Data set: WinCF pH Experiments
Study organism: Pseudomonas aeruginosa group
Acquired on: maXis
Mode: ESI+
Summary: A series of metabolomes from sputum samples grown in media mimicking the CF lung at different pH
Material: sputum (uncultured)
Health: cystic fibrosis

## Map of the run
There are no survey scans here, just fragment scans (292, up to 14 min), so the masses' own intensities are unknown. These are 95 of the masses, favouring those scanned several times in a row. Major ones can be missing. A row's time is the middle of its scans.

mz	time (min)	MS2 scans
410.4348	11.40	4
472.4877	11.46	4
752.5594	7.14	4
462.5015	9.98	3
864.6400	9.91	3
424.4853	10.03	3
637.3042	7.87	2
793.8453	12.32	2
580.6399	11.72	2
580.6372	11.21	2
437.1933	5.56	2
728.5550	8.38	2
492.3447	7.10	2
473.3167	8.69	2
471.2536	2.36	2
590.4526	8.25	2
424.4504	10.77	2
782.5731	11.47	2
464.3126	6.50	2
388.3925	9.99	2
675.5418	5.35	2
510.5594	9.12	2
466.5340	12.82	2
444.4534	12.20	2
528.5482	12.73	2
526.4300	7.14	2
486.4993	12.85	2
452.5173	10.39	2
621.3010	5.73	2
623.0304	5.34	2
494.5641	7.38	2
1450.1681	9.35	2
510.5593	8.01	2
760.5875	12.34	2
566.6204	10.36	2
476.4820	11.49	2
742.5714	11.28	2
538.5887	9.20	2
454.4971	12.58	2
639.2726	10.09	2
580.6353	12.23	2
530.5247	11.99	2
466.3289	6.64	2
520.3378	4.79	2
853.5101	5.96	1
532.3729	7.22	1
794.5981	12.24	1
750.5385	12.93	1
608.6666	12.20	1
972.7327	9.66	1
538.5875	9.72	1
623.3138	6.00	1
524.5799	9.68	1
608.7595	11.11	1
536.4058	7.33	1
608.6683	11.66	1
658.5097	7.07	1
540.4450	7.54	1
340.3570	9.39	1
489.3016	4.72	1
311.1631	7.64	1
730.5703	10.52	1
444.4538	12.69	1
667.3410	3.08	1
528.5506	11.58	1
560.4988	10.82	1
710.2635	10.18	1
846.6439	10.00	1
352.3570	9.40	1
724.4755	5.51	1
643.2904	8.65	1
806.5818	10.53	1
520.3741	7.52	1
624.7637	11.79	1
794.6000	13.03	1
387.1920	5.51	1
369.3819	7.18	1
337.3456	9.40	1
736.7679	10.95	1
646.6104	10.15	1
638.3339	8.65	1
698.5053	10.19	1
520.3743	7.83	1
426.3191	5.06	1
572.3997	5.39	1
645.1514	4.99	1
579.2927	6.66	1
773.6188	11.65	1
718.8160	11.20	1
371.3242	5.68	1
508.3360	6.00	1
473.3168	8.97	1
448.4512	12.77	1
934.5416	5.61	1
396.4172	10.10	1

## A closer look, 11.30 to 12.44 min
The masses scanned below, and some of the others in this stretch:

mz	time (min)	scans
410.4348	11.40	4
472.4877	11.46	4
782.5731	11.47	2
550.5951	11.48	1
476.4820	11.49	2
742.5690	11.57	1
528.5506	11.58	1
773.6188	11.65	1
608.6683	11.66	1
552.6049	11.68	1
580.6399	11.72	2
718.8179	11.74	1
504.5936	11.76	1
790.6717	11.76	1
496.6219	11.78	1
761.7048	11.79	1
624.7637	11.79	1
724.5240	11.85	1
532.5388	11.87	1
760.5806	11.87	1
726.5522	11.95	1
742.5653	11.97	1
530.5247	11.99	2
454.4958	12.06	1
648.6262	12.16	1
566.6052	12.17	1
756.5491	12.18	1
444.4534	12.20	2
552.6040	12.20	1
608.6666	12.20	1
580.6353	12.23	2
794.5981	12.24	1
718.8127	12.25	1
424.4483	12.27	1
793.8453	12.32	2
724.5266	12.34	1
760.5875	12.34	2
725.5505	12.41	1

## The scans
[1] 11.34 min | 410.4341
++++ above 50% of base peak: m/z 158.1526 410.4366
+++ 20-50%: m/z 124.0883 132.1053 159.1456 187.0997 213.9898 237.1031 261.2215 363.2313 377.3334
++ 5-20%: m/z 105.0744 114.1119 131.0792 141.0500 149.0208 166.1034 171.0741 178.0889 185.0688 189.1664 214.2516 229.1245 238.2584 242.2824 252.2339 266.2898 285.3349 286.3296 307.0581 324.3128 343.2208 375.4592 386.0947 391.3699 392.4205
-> Tentative composition C27H56NO+. A better scan would help confirm this. Much of the strong signal is not assigned to this ion.

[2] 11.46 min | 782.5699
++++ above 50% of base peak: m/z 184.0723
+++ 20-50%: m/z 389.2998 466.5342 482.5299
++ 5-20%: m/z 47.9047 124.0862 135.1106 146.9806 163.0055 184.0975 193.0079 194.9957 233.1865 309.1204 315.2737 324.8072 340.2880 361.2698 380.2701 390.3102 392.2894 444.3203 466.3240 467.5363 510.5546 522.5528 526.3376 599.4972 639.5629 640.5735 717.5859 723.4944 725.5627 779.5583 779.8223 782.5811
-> Likely the lipid PC 36:4 (C44H80NO8P, [M+H]+). Confidence 0.74.
Annotated peaks:
m/z 184.0975 C9H14NO3+
m/z 390.3102 C21H45NO3P+
m/z 392.2894 C20H43NO4P+
m/z 444.3203 C24H47NO4P+
m/z 466.5342 C32H68N+
m/z 482.5299 C32H68NO+
m/z 723.4944 C41H72O8P+

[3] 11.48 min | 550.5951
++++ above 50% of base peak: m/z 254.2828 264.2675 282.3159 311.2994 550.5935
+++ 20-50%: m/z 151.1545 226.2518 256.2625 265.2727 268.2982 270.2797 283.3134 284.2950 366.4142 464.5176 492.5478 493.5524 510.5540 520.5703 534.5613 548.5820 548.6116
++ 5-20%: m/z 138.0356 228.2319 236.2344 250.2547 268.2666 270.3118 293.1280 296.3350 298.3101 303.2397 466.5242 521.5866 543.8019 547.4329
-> Candidate ion formulas, none certain: C37H76NO+ 0.39. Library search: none.

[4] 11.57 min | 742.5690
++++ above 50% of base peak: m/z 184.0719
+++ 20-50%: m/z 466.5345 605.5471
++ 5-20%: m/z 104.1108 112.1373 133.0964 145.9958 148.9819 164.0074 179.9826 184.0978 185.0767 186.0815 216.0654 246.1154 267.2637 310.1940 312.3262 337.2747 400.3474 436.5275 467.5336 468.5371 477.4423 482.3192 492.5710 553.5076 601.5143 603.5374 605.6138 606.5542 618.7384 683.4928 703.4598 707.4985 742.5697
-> Precursor loses C3H9N to 683.4928. Fragments with one fitting formula: 133.0964 C5H13N2O2+. No formula scored well. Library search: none.

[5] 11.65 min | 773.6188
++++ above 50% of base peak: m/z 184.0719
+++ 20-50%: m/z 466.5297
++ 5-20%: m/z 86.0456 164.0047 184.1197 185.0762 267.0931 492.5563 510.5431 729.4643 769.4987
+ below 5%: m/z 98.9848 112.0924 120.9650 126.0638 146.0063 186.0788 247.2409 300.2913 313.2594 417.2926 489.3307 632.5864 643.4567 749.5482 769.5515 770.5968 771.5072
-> Tentative composition C43H86N2O7P+. Confidence 0.80. Likely class: Glycerophospholipids.
Annotated peaks:
m/z 98.9848 H4O4P+
m/z 247.2409 C18H31+
m/z 300.2913 C18H38NO2+
m/z 489.3307 C26H50O6P+

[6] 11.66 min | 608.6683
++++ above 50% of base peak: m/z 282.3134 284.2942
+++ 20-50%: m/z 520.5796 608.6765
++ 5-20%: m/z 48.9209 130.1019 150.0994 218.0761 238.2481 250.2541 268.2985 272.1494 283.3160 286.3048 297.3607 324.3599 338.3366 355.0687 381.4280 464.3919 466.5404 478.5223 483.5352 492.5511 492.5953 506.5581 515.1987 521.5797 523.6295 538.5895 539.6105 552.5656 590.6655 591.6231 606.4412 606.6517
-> Tentative composition C41H86NO+. A better scan would help confirm this. Confidence 0.70.
Annotated peaks:
m/z 268.2985 C18H38N+
m/z 282.3134 C19H40N+
m/z 284.2942 C18H38NO+
m/z 324.3599 C22H46N+
m/z 492.5511 C34H70N+
m/z 520.5796 C36H74N+
m/z 538.5895 C36H76NO+
m/z 608.6765 C41H86NO+ (precursor)

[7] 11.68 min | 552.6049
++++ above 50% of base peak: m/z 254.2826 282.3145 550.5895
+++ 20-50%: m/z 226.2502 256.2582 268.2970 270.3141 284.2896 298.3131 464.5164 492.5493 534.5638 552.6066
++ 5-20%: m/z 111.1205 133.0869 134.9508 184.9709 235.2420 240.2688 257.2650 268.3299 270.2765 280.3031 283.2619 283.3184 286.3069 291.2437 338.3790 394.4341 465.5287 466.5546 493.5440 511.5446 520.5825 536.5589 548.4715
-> Candidate ion formulas, none certain: C37H78NO+ 0.33. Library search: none.

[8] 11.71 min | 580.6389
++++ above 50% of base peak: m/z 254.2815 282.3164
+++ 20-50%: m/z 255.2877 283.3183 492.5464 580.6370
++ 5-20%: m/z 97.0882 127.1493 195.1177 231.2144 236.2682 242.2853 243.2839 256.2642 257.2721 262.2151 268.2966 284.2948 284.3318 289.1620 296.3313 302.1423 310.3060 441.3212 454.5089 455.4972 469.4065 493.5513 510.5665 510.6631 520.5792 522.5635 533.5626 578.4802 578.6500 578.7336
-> Tentative composition C39H82NO+. Much of the strong signal is not assigned to this ion.

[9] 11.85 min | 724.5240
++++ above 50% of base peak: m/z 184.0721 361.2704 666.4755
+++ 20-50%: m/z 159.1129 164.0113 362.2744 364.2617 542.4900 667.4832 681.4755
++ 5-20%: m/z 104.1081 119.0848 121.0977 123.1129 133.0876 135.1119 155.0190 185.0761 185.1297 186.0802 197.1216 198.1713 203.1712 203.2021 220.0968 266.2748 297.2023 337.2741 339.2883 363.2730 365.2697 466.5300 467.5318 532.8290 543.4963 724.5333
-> Tentative composition C39H76NNaO7P+. This ion alone may not settle the call. Confidence 0.68.
Annotated peaks:
m/z 119.0848 C9H11+
m/z 220.0968 C12H14NO3+
m/z 297.2023 C15H30NaO4+
m/z 337.2741 C21H37O3+
m/z 361.2704 C21H38NaO3+
m/z 365.2697 C22H37O4+

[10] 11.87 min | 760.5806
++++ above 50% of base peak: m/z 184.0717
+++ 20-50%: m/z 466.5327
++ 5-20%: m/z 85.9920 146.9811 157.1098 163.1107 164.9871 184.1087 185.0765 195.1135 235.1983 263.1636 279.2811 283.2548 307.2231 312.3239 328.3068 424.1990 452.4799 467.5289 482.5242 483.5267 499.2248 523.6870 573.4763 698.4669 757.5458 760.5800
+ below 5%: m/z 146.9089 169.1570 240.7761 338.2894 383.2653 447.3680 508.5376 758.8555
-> A weak lead: PC 34:1, C42H82NO8P, [M+H]+. Confidence 0.57.
Annotated peaks:
m/z 163.1107 C11H15O+
m/z 184.1087 C6H19NO3P+
m/z 195.1135 C8H20O3P+
m/z 263.1636 C16H23O3+
m/z 312.3239 C20H42NO+
m/z 452.4799 C30H62NO+
m/z 466.5327 C32H68N+
m/z 760.5800 C42H83NO8P+ (precursor)

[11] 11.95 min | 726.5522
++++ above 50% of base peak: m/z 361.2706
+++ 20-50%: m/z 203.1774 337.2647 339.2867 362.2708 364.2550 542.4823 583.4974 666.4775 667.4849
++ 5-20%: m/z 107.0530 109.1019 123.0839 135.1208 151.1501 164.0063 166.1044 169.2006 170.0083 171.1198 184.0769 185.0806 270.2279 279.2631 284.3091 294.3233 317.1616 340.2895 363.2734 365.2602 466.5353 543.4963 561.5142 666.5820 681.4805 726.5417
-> Fragments with one fitting formula: 170.0083 C6H4NO5+, 109.1019 C8H13+. No formula scored well. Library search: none.

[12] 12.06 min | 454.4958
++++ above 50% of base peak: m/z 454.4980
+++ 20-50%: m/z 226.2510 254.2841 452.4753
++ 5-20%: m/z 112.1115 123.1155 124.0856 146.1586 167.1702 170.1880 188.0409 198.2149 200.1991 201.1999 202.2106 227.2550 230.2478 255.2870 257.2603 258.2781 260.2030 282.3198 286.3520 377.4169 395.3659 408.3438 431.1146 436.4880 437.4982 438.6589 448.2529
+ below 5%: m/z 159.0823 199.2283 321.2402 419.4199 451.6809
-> Tentative composition C30H64NO+. A better scan would help confirm this.

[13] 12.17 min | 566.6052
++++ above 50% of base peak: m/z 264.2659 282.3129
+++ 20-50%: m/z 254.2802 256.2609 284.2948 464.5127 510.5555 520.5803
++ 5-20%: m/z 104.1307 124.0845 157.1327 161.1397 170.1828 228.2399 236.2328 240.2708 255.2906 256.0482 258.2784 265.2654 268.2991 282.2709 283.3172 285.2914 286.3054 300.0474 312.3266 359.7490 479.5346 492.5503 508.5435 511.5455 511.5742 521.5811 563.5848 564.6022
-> Fragments with one fitting formula: 161.1397 C6H17N4O+. No formula scored well. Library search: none.

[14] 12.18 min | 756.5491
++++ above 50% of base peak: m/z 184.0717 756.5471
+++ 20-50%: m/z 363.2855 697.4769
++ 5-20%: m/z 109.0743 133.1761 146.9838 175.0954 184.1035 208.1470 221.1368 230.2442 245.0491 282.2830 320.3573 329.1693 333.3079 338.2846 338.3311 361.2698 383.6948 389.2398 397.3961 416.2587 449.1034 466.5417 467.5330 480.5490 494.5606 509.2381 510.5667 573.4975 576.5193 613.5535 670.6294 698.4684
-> Tentative composition C42H79NO8P+. A better scan would help confirm this.

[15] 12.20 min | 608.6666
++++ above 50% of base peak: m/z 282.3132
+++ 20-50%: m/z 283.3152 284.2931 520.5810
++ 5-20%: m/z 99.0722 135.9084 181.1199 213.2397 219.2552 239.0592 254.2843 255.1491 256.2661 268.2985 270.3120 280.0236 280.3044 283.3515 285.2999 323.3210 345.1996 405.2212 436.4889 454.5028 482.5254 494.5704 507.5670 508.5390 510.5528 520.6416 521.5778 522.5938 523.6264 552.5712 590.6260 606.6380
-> Tentative composition C41H86NO+. A better scan would help confirm this.

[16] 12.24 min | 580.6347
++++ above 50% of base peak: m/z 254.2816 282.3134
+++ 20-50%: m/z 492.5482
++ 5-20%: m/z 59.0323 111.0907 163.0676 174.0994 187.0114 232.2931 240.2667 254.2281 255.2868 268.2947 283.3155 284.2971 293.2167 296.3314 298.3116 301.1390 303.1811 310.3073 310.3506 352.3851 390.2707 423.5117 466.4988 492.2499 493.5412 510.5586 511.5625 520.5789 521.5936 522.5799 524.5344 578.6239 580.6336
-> Tentative composition C39H82NO+. A better scan would help confirm this. Confidence 0.70.
Annotated peaks:
m/z 240.2667 C16H34N+
m/z 282.3134 C19H40N+
m/z 296.3314 C20H42N+
m/z 298.3116 C19H40NO+
m/z 466.4988 C31H64NO+
m/z 492.5482 C34H70N+
m/z 510.5586 C34H72NO+
m/z 520.5789 C36H74N+
m/z 580.6336 C39H82NO+ (precursor)

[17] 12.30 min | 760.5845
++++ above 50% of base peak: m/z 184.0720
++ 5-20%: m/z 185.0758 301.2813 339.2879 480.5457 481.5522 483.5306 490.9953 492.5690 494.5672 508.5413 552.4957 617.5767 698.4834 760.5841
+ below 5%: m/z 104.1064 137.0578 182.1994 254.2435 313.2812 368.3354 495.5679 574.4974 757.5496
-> Likely the lipid PC 34:1 (C42H82NO8P, [M+H]+). Confidence 0.74.
Annotated peaks:
m/z 104.1064 C5H14NO+
m/z 339.2879 C21H39O3+
m/z 494.5672 C34H72N+
m/z 508.5413 C34H70NO+
m/z 552.4957 C34H66NO4+
m/z 574.4974 C33H69NO4P+
m/z 760.5841 C42H83NO8P+ (precursor)

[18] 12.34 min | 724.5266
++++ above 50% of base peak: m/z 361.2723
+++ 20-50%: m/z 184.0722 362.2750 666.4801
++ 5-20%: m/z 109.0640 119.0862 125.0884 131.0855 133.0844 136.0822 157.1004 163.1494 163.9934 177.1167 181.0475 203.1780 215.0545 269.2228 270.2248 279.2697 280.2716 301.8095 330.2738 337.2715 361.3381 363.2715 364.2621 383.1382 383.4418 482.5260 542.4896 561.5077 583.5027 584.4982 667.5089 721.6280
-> Tentative composition C41H75NO7P+. Confidence 0.84. Likely class: Glycerophospholipids.
Annotated peaks:
m/z 109.0640 C7H9O+
m/z 119.0862 C9H11+
m/z 131.0855 C10H11+
m/z 157.1004 C12H13+
m/z 203.1780 C15H23+
m/z 279.2697 C19H35O+
m/z 337.2715 C21H37O3+
m/z 361.2723 C23H37O3+
m/z 482.5260 C32H68NO+
m/z 667.5089 C39H72O6P+

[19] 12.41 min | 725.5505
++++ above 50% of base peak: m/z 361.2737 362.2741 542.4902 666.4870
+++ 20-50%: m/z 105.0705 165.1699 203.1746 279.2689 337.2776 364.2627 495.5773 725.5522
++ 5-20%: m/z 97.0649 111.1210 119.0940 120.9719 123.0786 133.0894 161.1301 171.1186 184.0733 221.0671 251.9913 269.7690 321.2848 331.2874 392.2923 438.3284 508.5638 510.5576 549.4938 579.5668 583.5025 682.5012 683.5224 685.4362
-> Fragments with one fitting formula: 105.0705 C8H9+. No formula scored well. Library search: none.

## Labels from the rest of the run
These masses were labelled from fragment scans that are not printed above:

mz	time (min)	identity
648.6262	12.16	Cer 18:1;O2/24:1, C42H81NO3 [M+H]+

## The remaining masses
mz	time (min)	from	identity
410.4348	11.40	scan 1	tentatively C27H56NO+ (the spectrum may be mixed)
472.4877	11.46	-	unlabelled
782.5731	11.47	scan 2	likely PC 36:4, C44H80NO8P [M+H]+
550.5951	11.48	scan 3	unlabelled
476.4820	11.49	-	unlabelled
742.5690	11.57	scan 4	unlabelled
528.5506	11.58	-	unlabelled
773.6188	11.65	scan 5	tentatively C43H86N2O7P+
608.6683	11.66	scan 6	tentatively C41H86NO+
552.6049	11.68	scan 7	unlabelled
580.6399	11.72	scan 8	tentatively C39H82NO+ (the spectrum may be mixed)
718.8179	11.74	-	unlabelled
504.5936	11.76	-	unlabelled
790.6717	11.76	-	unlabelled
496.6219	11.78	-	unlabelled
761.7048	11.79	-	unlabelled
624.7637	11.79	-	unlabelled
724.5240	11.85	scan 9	tentatively C39H76NNaO7P+
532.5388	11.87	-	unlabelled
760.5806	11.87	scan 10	tentatively PC 34:1, C42H82NO8P [M+H]+
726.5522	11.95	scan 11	unlabelled
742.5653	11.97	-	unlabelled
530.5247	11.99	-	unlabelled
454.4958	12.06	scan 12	tentatively C30H64NO+
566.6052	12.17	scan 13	unlabelled
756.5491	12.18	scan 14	tentatively C42H79NO8P+
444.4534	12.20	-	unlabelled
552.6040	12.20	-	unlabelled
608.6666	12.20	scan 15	tentatively C41H86NO+
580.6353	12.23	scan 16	tentatively C39H82NO+
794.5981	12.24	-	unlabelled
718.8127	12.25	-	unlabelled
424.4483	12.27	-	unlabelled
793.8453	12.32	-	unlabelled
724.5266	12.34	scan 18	tentatively C41H75NO7P+
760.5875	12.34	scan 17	likely PC 34:1, C42H82NO8P [M+H]+
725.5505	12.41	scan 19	unlabelled